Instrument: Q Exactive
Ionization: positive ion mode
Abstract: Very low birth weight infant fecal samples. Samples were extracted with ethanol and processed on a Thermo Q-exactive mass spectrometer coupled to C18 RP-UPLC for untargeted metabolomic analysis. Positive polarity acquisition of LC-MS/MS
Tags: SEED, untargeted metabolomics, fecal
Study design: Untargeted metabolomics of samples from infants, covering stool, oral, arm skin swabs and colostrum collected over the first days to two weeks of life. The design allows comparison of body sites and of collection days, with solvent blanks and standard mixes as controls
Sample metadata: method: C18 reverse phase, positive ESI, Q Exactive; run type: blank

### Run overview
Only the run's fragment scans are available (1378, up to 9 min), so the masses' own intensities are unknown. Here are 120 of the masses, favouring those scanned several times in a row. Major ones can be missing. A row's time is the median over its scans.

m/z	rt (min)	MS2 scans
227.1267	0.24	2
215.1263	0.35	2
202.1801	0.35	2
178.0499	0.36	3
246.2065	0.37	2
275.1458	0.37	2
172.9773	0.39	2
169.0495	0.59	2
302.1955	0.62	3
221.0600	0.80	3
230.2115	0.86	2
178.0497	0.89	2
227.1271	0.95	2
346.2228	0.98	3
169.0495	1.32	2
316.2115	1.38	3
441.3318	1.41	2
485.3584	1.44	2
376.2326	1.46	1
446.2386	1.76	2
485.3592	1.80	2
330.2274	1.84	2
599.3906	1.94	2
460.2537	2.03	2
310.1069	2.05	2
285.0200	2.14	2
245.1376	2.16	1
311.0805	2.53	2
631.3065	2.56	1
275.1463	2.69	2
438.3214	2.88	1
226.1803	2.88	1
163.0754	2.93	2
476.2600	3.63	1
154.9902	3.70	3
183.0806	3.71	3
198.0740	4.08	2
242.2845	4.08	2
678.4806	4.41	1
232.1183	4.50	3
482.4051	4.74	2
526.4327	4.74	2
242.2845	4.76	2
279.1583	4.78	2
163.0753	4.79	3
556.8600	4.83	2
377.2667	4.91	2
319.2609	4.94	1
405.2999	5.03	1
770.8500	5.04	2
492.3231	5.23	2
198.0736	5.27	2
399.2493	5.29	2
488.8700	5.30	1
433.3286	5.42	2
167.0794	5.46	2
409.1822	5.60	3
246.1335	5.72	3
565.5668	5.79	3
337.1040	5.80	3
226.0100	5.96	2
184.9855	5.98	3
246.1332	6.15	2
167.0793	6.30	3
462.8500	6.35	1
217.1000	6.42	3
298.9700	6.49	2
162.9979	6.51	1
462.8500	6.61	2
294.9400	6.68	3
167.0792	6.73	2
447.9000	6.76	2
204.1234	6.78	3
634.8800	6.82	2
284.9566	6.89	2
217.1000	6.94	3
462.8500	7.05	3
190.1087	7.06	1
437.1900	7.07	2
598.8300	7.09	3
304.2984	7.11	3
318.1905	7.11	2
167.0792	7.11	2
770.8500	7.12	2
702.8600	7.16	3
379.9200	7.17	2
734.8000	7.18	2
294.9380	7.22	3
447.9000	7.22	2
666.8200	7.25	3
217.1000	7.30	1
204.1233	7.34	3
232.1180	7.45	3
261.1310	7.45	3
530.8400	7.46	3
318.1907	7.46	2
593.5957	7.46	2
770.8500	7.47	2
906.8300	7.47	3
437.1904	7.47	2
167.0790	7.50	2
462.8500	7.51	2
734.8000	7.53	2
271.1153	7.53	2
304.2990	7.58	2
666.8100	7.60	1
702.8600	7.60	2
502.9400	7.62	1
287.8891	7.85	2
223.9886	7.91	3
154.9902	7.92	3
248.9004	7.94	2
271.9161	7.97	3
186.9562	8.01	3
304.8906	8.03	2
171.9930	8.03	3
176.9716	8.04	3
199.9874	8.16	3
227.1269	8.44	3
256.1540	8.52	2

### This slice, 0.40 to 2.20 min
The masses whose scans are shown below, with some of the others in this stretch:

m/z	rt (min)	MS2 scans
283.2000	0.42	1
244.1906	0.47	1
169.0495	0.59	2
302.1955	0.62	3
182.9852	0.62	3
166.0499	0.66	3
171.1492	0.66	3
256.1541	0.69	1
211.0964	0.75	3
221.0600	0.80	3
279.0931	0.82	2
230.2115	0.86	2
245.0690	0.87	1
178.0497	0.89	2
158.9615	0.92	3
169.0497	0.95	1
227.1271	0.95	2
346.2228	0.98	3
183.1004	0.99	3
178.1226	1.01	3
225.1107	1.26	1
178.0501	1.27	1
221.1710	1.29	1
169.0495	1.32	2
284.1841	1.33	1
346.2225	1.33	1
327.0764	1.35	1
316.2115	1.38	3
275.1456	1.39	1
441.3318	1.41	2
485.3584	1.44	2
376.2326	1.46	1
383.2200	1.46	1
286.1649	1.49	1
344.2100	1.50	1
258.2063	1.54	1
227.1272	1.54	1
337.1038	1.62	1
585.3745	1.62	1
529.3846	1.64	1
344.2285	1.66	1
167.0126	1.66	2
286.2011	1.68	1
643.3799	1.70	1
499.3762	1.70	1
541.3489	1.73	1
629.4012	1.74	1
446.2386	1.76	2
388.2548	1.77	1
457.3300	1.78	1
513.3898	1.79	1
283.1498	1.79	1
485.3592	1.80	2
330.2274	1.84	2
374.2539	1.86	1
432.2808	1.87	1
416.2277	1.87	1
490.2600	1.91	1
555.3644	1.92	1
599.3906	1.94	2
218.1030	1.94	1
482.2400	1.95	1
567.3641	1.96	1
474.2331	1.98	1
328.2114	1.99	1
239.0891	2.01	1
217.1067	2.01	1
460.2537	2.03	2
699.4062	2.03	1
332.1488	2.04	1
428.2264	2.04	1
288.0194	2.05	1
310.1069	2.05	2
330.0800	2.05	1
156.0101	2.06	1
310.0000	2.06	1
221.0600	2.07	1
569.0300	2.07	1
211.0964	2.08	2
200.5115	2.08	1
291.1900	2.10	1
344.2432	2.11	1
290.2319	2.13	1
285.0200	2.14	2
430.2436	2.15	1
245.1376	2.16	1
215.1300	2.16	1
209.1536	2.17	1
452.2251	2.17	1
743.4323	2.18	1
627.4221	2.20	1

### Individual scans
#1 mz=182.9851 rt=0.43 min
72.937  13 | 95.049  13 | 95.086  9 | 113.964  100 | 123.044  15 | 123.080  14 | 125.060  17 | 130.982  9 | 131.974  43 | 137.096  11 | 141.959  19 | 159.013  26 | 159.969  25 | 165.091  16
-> Likely iron adduct ion: FeC5H7N2O2+. (p = 0.93)

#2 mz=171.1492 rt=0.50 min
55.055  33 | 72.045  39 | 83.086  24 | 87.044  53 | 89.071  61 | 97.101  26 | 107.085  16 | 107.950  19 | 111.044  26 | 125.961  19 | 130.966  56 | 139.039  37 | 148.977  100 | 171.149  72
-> C9H19N2O+; most likely C9H18N2O as [M+H]+. No structure assigned. Much of the strong signal is not assigned to this ion.

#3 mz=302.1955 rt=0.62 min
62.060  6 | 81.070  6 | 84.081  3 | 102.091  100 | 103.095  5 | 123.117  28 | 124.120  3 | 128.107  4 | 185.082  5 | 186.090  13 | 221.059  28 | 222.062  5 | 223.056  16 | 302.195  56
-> Tentatively CC1(C)CC(OC(=O)CCC(=O)O)CC(C)(C)N1CCO (C15H27NO5, [M+H]+). (p = 0.52).
Ranked candidates for C15H27NO5 [M+H]+: CC1(C)CC(OC(=O)CCC(=O)O)CC(C)(C)N1CCO (52%); CCON1C(C)(C)CC(OC(=O)CCC(=O)O)CC1(C)C (3%); none of these (45%)
Assigned peaks: m/z 62.060 C2H8NO+; m/z 81.070 C6H9+; m/z 102.091 C5H12NO+; m/z 123.117 C9H15+ (C6H13NO5 lost); m/z 185.082 C9H13O4+ (C6H15NO lost); m/z 302.195 C15H28NO5+ (precursor)

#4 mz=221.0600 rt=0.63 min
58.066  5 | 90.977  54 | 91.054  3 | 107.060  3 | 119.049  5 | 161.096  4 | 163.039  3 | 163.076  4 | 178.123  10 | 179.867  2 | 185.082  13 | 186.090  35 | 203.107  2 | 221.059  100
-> Tentative composition C10H10ClN4+. This scan alone may not settle the call.

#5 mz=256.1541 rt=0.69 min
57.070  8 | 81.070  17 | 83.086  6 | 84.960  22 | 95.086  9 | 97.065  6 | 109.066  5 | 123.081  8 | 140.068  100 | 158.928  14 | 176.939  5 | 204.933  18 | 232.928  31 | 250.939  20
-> Tentative composition C13H22NO4+. This scan alone may not settle the call. Much of the strong signal is not assigned to this ion.

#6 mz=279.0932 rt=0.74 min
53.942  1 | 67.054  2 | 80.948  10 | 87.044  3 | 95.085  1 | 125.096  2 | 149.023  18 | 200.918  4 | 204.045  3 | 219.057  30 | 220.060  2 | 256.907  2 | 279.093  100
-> Composition C18H16OP+; not identified further.

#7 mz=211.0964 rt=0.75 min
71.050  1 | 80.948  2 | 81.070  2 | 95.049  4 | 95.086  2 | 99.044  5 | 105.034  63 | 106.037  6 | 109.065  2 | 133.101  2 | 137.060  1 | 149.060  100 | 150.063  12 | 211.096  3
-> Tentatively 2-(2-Hydroxyethoxy)ethyl benzoate, O=C(OCCOCCO)c1ccccc1 or a related isomer (C11H14O4, [M+H]+). (p = 0.52). Likely class: Benzene and substituted derivatives.
Ranked candidates for C11H14O4 [M+H]+: 2-(2-Hydroxyethoxy)ethyl benzoate, O=C(OCCOCCO)c1ccccc1 (44%); none of these (56%)
Assigned peaks: m/z 99.044 C5H7O2+ (C6H8O2 lost); m/z 105.034 C7H5O+ (C4H10O3 lost); m/z 149.060 C9H9O2+ (C2H6O2 lost); m/z 211.096 C11H15O4+ (precursor)

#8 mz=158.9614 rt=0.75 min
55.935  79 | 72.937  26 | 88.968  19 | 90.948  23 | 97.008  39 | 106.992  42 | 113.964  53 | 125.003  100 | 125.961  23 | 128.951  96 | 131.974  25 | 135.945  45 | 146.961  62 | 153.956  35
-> Reads as salt cluster ion. (p = 0.80)

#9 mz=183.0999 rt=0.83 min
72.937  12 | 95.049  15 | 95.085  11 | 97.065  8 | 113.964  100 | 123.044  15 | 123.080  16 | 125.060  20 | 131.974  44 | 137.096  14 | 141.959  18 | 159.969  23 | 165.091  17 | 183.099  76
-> Small ions: 95.085 C7H11+. No confident formula. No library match.

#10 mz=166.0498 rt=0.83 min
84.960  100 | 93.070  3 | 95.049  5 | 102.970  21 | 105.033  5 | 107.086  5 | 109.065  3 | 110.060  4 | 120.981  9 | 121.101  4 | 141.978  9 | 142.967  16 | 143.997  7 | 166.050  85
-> Tentative composition C8H8NO3+. This scan alone may not settle the call. Much of the strong signal is not assigned to this ion.

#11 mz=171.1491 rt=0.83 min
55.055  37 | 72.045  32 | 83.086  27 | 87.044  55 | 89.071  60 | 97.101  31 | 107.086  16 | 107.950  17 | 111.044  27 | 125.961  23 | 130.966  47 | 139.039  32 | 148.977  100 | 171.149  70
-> Composition C9H19N2O+; not identified further. This scan alone may not settle the call. Much of the strong signal is not assigned to this ion.

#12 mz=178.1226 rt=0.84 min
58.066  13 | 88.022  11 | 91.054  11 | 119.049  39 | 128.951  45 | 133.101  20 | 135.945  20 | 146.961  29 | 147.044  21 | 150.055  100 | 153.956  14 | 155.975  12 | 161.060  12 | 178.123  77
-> C11H16NO+; most likely C11H15NO as [M+H]+. No structure assigned. Much of the strong signal is not assigned to this ion.

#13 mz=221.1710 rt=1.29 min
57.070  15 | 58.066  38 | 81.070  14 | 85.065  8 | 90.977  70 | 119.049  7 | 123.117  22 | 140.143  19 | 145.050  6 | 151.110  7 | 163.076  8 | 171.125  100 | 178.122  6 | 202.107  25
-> No confident formula. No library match.

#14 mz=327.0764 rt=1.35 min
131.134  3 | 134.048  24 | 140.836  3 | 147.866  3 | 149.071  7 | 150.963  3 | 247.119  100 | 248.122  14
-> Tentative composition C12H15N4O5S+. (p = 0.68).
Assigned peaks: m/z 134.048 C7H6N2O+•; m/z 149.071 C8H9N2O+ (C4H6N2O4S lost); m/z 247.119 C12H15N4O2+ (SO3 lost)

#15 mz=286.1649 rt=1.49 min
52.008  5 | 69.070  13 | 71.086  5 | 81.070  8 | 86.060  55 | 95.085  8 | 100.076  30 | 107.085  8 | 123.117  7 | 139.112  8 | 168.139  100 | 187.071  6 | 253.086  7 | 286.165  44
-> Tentative formulas, best first: C14H24NO5+, score 0.80. If right, neutral C14H23NO5, [M+H]+. Assuming C14H24NO5+: fragments: 168.139 C10H18NO+, 139.112 C9H15O+, 123.117 C9H15+, 107.085 C8H11+, 100.076 C5H10NO+, 95.085 C7H11+, 86.060 C4H8NO+, 81.070 C6H9+, 71.086 C5H11+, 69.070 C5H9+. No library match.

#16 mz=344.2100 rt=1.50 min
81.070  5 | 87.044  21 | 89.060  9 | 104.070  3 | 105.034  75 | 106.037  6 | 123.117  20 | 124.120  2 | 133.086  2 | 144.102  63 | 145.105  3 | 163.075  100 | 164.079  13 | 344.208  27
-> Small ions: 123.117 C9H15+, 89.060 C4H9O2+, 87.044 C4H7O2+, 81.070 C6H9+. No confident formula. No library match.

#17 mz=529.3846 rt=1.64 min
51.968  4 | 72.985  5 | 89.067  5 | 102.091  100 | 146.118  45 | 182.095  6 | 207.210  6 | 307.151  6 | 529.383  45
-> Tentative composition C28H53N2O7+. (p = 0.52).
Ranked candidates for C28H52N2O7 [M+H]+: CCC1OC(=O)C(C)C(=O)C(C)C(C)C(C)(OC)CC(C)C(=NCOCCN(C)C)C(C)C(O)C1(C)O (14%); none of these (86%)
Assigned peaks: m/z 102.091 C5H12NO+; m/z 146.118 C7H16NO2+; m/z 207.210 C15H27+; m/z 307.151 C12H23N2O7+; m/z 529.383 C28H53N2O7+ (precursor)

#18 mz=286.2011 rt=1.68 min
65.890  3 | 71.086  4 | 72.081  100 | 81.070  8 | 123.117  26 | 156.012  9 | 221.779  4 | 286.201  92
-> Tentative composition C15H28NO4+. (p = 0.81).
Assigned peaks: m/z 71.086 C5H11+; m/z 72.081 C4H10N+; m/z 81.070 C6H9+; m/z 123.117 C9H15+ (C6H13NO4 lost); m/z 286.201 C15H28NO4+ (precursor)

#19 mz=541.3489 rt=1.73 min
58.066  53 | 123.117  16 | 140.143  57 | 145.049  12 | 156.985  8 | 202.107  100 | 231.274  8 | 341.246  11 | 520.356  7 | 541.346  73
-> C28H49N2O8+; most likely C28H48N2O8 as [M+H]+. No structure assigned. (p = 0.90).
Ranked candidates for C28H48N2O8 [M+H]+: CC1(C)CC(OC(=O)CCC(=O)OCCOC(=O)CCC(=O)OC2CC(C)(C)NC(C)(C)C2)CC(C)(C)N1 (in silico) (16%); none of these (84%)
Assigned peaks: m/z 58.066 C3H8N+; m/z 123.117 C9H15+; m/z 140.143 C9H18N+; m/z 145.049 C6H9O4+; m/z 202.107 C9H16NO4+; m/z 541.346 C28H49N2O8+ (precursor)

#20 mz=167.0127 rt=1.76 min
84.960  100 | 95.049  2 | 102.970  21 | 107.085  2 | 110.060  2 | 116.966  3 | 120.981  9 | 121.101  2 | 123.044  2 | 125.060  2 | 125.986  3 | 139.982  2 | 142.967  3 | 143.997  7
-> Reads as inorganic or metal-containing ion. (p = 0.80)

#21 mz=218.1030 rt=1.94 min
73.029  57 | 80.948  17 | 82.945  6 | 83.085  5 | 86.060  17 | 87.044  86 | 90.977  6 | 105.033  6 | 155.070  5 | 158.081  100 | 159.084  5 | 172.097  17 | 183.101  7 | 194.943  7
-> C9H16NO5+; most likely C9H15NO5 as [M+H]+. No structure assigned. (p = 0.80).
Assigned peaks: m/z 73.029 C3H5O2+ (C6H11NO3 lost); m/z 83.085 C6H11+ (C3H5NO5 lost); m/z 86.060 C4H8NO+ (C5H8O4 lost); m/z 87.044 C4H7O2+ (C5H9NO3 lost); m/z 105.033 C7H5O+; m/z 155.070 C8H11O3+ (CH5NO2 lost); m/z 158.081 C7H12NO3+ (C2H4O2 lost); m/z 172.097 C8H14NO3+ (CH2O2 lost)

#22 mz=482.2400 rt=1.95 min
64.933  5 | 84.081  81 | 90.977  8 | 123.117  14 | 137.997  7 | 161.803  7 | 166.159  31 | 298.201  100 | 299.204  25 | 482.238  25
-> Small ions: 166.159 C11H20N+, 123.117 C9H15+, 84.081 C5H10N+. Often a marker: 84.081 (lysine or pipecolate immonium); isomers are possible. No confident formula. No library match.

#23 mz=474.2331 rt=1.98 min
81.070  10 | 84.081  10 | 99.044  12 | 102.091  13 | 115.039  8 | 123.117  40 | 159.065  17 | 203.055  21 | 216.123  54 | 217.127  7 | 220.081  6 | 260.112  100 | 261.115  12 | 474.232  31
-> Tentative composition C22H36NO10+. (p = 0.70).
Assigned peaks: m/z 81.070 C6H9+; m/z 84.081 C5H10N+; m/z 99.044 C5H7O2+; m/z 102.091 C5H12NO+; m/z 115.039 C5H7O3+; m/z 123.117 C9H15+; m/z 159.065 C7H11O4+; m/z 203.055 C8H11O6+; m/z 216.123 C10H18NO4+; m/z 220.081 C8H14NO6+; m/z 260.112 C11H18NO6+; m/z 474.232 C22H36NO10+ (precursor)

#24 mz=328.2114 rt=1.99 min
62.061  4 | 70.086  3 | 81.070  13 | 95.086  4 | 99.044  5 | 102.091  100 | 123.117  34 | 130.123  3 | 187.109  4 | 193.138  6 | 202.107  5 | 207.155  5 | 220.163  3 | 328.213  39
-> Tentative composition C17H30NO5+. This ion alone may not settle the call. (p = 0.52).
Assigned peaks: m/z 81.070 C6H9+; m/z 99.044 C5H7O2+; m/z 102.091 C5H12NO+; m/z 123.117 C9H15+; m/z 202.107 C9H16NO4+ (C8H14O lost); m/z 328.213 C17H30NO5+ (precursor)

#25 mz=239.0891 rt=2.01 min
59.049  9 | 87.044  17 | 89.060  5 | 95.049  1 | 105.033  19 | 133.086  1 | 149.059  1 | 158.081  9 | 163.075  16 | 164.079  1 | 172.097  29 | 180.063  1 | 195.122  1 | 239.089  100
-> Composition C10H16NaO5+; not identified further. This ion alone may not settle the call. (p = 0.97).
Assigned peaks: m/z 59.049 C3H7O+ (C7H9NaO4 lost); m/z 87.044 C4H7O2+ (C6H9NaO3 lost); m/z 89.060 C4H9O2+ (C6H7NaO3 lost); m/z 105.033 C7H5O+; m/z 149.059 C9H9O2+; m/z 163.075 C10H11O2+; m/z 239.089 C10H16NaO5+ (precursor)

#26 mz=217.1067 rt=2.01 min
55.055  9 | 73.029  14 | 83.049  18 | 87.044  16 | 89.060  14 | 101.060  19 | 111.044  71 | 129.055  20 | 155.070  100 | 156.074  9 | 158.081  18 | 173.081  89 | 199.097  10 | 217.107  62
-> Tentatively Lactone G (AA-DEG), O=C1CCCCC(=O)OCCOCCO1 (C10H16O5, [M+H]+). (p = 0.62).
Ranked candidates for C10H16O5 [M+H]+: Lactone G (AA-DEG), O=C1CCCCC(=O)OCCOCCO1 (62%); none of these (38%)
Assigned peaks: m/z 55.055 C4H7+ (C6H10O5 lost); m/z 73.029 C3H5O2+ (C7H12O3 lost); m/z 83.049 C5H7O+ (C5H10O4 lost); m/z 87.044 C4H7O2+ (C6H10O3 lost); m/z 89.060 C4H9O2+ (C6H8O3 lost); m/z 101.060 C5H9O2+ (C5H8O3 lost); m/z 111.044 C6H7O2+ (C4H10O3 lost); m/z 129.055 C6H9O3+ (C4H8O2 lost); m/z 155.070 C8H11O3+ (C2H6O2 lost); m/z 173.081 C8H13O4+ (C2H4O lost); m/z 199.097 C10H15O4+ (H2O lost); m/z 217.107 C10H17O5+ (precursor)

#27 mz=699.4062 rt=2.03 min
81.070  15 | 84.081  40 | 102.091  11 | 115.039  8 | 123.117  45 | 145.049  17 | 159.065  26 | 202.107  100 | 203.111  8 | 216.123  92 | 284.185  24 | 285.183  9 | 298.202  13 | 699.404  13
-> Small ions: 123.117 C9H15+, 115.039 C5H7O3+, 84.081 C5H10N+, 81.070 C6H9+. Often a marker: 84.081 (lysine or pipecolate immonium); isomers are possible. No confident formula. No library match.

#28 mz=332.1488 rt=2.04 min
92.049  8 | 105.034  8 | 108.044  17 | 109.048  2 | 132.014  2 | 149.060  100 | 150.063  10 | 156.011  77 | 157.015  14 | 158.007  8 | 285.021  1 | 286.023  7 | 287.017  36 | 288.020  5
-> Tentatively Diethylene glycol dibenzoate, O=C(OCCOCCOC(=O)c1ccccc1)c1ccccc1 (C18H18O5, [M+NH4]+).

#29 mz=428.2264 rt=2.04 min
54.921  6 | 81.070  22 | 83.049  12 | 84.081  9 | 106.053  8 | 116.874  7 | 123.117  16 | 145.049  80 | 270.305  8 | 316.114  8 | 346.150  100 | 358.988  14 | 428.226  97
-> Composition C19H35NNaO8+; not identified further. This ion alone may not settle the call. (p = 0.93).
Assigned peaks: m/z 81.070 C6H9+; m/z 83.049 C5H7O+; m/z 84.081 C5H10N+; m/z 123.117 C9H15+; m/z 145.049 C6H9O4+; m/z 428.226 C19H35NNaO8+ (precursor)

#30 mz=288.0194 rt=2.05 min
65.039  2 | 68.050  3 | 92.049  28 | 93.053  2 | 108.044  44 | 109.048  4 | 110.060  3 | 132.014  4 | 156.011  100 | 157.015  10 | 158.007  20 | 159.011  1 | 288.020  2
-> Tentatively Cc1onc(NS(=O)(=O)c2ccc(N)cc2)c1Cl (C10H10ClN3O3S, [M+H]+). (p = 0.67).
Ranked candidates for C10H10ClN3O3S [M+H]+: Cc1onc(NS(=O)(=O)c2ccc(N)cc2)c1Cl (67%); none of these (33%)
Assigned peaks: m/z 92.049 C6H6N+ (C4H5ClN2O3S lost); m/z 108.044 C6H6NO+ (C4H5ClN2O2S lost); m/z 156.011 C6H6NO2S+ (C4H5ClN2O lost); m/z 288.020 C10H11ClN3O3S+ (precursor)

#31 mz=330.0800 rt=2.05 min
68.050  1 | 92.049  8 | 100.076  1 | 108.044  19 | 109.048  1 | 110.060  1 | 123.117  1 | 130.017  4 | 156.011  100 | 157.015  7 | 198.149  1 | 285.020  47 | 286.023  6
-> Tentative formulas, best first: C17H16NO4S+, score 0.57. If right, neutral C17H15NO4S, [M+H]+. Assuming C17H16NO4S+: fragments: 285.020 C15H9O4S+, 156.011 C6H6NO2S+, 108.044 C6H6NO+, 92.049 C6H6N+. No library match.

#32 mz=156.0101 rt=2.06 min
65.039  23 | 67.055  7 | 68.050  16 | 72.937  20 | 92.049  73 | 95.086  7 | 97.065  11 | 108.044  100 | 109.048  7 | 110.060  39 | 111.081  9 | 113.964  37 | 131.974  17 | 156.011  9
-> C6H6NO2S+; most likely C6H5NO2S as [M+H]+. No structure assigned. (p = 0.82).
Assigned peaks: m/z 65.039 C5H5+ (CHNO2S lost); m/z 68.050 C4H6N+ (C2O2S lost); m/z 92.049 C6H6N+ (O2S lost); m/z 108.044 C6H6NO+ (OS lost); m/z 113.964 C3NO2S+ (C3H6 lost); m/z 156.011 C6H6NO2S+ (precursor)

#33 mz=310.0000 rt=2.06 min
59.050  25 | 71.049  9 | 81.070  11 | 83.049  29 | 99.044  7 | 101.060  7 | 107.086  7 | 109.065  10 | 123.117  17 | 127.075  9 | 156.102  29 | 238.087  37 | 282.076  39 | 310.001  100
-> Elutes with scan 30, and the two masses fit one molecule, C10H10ClN3O3S, as [M+H]+ there and [M+Na]+ here. So this ion is probably C10H10ClN3NaO3S+.

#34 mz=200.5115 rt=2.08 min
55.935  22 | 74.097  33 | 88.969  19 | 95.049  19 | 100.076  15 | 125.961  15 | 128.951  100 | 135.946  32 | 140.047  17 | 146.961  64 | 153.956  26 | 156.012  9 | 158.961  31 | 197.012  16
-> Reads as inorganic or metal-containing ion. (p = 0.80)

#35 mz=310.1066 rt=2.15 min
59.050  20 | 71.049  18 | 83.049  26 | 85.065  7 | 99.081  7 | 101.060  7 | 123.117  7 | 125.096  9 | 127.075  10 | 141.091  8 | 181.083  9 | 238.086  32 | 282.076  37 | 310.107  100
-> C18H16NO4+; most likely C18H15NO4 as [M+H]+. No structure assigned. (p = 0.90).
Assigned peaks: m/z 59.050 C3H7O+; m/z 71.049 C4H7O+; m/z 83.049 C5H7O+; m/z 85.065 C5H9O+; m/z 101.060 C5H9O2+; m/z 238.086 C15H12NO2+ (C3H4O2 lost); m/z 282.076 C16H12NO4+ (C2H4 lost); m/z 310.107 C18H16NO4+ (precursor)

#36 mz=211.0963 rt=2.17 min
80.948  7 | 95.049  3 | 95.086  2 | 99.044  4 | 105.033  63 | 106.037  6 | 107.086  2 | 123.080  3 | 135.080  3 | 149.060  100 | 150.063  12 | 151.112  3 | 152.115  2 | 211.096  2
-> Tentatively 2-(2-Hydroxyethoxy)ethyl benzoate, O=C(OCCOCCO)c1ccccc1 or a related isomer (C11H14O4, [M+H]+). (p = 0.52). Likely class: Benzene and substituted derivatives.
Ranked candidates for C11H14O4 [M+H]+: 2-(2-Hydroxyethoxy)ethyl benzoate, O=C(OCCOCCO)c1ccccc1 (44%); none of these (56%)
Assigned peaks: m/z 99.044 C5H7O2+ (C6H8O2 lost); m/z 105.033 C7H5O+ (C4H10O3 lost); m/z 149.060 C9H9O2+ (C2H6O2 lost); m/z 211.096 C11H15O4+ (precursor)

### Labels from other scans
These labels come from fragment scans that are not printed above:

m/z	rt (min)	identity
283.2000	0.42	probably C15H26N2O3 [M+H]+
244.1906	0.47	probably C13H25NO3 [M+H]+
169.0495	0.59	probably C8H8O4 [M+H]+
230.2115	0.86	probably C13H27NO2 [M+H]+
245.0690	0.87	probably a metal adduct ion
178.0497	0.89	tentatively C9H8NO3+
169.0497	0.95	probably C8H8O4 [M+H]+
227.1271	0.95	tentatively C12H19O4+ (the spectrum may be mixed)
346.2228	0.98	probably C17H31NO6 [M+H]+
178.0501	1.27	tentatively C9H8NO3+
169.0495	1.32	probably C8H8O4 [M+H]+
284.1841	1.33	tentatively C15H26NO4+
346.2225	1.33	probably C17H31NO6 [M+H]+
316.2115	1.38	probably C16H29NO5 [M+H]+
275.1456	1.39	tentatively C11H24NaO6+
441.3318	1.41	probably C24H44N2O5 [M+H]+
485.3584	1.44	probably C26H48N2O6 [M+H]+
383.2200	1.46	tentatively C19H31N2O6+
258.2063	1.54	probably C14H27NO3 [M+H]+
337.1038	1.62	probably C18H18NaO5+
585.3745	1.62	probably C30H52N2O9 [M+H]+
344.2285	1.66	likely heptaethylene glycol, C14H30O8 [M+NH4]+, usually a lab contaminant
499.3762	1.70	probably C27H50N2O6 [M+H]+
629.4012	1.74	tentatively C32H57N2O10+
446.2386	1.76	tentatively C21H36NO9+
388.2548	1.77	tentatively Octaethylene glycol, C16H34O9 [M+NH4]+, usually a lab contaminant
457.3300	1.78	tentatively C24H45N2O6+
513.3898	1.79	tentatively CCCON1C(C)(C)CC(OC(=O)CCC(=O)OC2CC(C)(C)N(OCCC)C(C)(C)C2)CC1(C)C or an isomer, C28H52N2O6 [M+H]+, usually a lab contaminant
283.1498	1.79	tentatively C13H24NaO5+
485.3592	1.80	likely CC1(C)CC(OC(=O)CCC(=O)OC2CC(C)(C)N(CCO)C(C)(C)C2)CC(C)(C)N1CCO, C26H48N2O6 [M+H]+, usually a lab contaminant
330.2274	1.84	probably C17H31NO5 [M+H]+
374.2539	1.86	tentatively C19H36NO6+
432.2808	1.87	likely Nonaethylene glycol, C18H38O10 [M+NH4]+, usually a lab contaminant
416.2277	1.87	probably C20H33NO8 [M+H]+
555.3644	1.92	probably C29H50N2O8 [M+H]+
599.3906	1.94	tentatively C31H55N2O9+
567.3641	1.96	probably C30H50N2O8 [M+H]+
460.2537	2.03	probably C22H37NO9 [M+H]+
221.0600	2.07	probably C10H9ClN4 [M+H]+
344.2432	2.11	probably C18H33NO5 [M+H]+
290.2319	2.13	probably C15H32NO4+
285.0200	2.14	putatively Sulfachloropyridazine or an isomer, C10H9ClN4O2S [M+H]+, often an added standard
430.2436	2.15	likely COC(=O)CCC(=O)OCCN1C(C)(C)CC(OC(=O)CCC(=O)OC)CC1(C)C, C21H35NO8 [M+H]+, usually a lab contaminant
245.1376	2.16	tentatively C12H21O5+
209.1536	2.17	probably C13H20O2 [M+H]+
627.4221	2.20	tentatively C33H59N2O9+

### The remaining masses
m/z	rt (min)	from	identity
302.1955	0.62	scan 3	tentatively CC1(C)CC(OC(=O)CCC(=O)O)CC(C)(C)N1CCO, C15H27NO5 [M+H]+, usually a lab contaminant
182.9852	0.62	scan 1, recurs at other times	probably an iron adduct ion (perhaps background, or a peak's tail)
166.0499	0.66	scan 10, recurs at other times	tentatively C8H8NO3+ (the spectrum may be mixed) (perhaps background, or a peak's tail)
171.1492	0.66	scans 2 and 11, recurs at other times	probably C9H18N2O [M+H]+ (the spectrum may be mixed) (perhaps background, or a peak's tail)
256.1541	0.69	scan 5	tentatively C13H22NO4+ (the spectrum may be mixed)
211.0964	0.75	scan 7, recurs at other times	tentatively 2-(2-Hydroxyethoxy)ethyl benzoate or an isomer, C11H14O4 [M+H]+, usually a lab contaminant (perhaps background, or a peak's tail)
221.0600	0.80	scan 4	tentatively C10H10ClN4+
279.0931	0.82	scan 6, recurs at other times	probably C18H16OP+ (perhaps background, or a peak's tail)
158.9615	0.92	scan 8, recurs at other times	probably a salt cluster ion (perhaps background, or a peak's tail)
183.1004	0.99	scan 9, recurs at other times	unknown (perhaps background, or a peak's tail)
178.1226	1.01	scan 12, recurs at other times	probably C11H15NO [M+H]+ (the spectrum may be mixed) (perhaps background, or a peak's tail)
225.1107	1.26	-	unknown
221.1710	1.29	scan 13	unknown
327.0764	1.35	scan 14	tentatively C12H15N4O5S+
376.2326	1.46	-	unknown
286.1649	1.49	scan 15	unknown
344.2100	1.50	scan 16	unknown
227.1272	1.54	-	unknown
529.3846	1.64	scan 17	tentatively C28H53N2O7+
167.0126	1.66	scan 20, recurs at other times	probably an inorganic or metal-containing ion (perhaps background, or a peak's tail)
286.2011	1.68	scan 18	tentatively C15H28NO4+
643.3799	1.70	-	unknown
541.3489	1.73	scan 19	probably C28H48N2O8 [M+H]+
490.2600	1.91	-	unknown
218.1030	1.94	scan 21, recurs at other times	probably C9H15NO5 [M+H]+ (perhaps background, or a peak's tail)
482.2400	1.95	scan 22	unknown
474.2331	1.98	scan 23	tentatively C22H36NO10+
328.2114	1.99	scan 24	tentatively C17H30NO5+
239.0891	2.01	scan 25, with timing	probably [M+Na]+ of the molecule that gives 217.1067 (tentatively Lactone G (AA-DEG)), usually a lab contaminant
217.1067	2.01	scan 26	tentatively Lactone G (AA-DEG), C10H16O5 [M+H]+, usually a lab contaminant
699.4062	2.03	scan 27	unknown
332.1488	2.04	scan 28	tentatively Diethylene glycol dibenzoate, C18H18O5 [M+NH4]+, usually a lab contaminant
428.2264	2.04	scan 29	probably C19H35NNaO8+
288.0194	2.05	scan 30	tentatively Cc1onc(NS(=O)(=O)c2ccc(N)cc2)c1Cl, C10H10ClN3O3S [M+H]+, often an added standard
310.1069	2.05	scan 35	probably C18H15NO4 [M+H]+
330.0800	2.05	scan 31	unknown
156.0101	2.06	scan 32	probably C6H5NO2S [M+H]+
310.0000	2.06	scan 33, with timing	probably [M+Na]+ of the molecule that gives 288.0194 (tentatively Cc1onc(NS(=O)(=O)c2ccc(N)cc2)c1Cl), often an added standard
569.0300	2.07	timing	probably [2M+H]+ of the molecule that gives 285.0200 (putatively Sulfachloropyridazine or an isomer), often an added standard
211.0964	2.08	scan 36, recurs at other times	tentatively 2-(2-Hydroxyethoxy)ethyl benzoate or an isomer, C11H14O4 [M+H]+, usually a lab contaminant (perhaps background, or a peak's tail)
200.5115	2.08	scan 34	probably an inorganic or metal-containing ion
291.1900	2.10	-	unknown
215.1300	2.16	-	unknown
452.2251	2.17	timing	probably [M+Na]+ of the molecule that gives 430.2436 (C21H35NO8), usually a lab contaminant
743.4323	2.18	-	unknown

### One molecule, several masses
- At 2.01 min, 2 masses probably come from one molecule, tentatively Lactone G (AA-DEG) (C10H16O5), usually a lab contaminant: 217.1067 [M+H]+ and 239.0891 [M+Na]+.
- At 2.05 min, 2 masses probably come from one molecule, tentatively Cc1onc(NS(=O)(=O)c2ccc(N)cc2)c1Cl (C10H10ClN3O3S), often an added standard: 288.0194 [M+H]+ and 310.0000 [M+Na]+.
- At 2.14 min, 2 masses probably come from one molecule, putatively Sulfachloropyridazine or an isomer (C10H9ClN4O2S), often an added standard: 285.0200 [M+H]+ and 569.0300 [2M+H]+.
- At 2.15 min, 2 masses probably come from one molecule, likely COC(=O)CCC(=O)OCCN1C(C)(C)CC(OC(=O)CCC(=O)OC)CC1(C)C (C21H35NO8), usually a lab contaminant: 430.2436 [M+H]+ and 452.2251 [M+Na]+.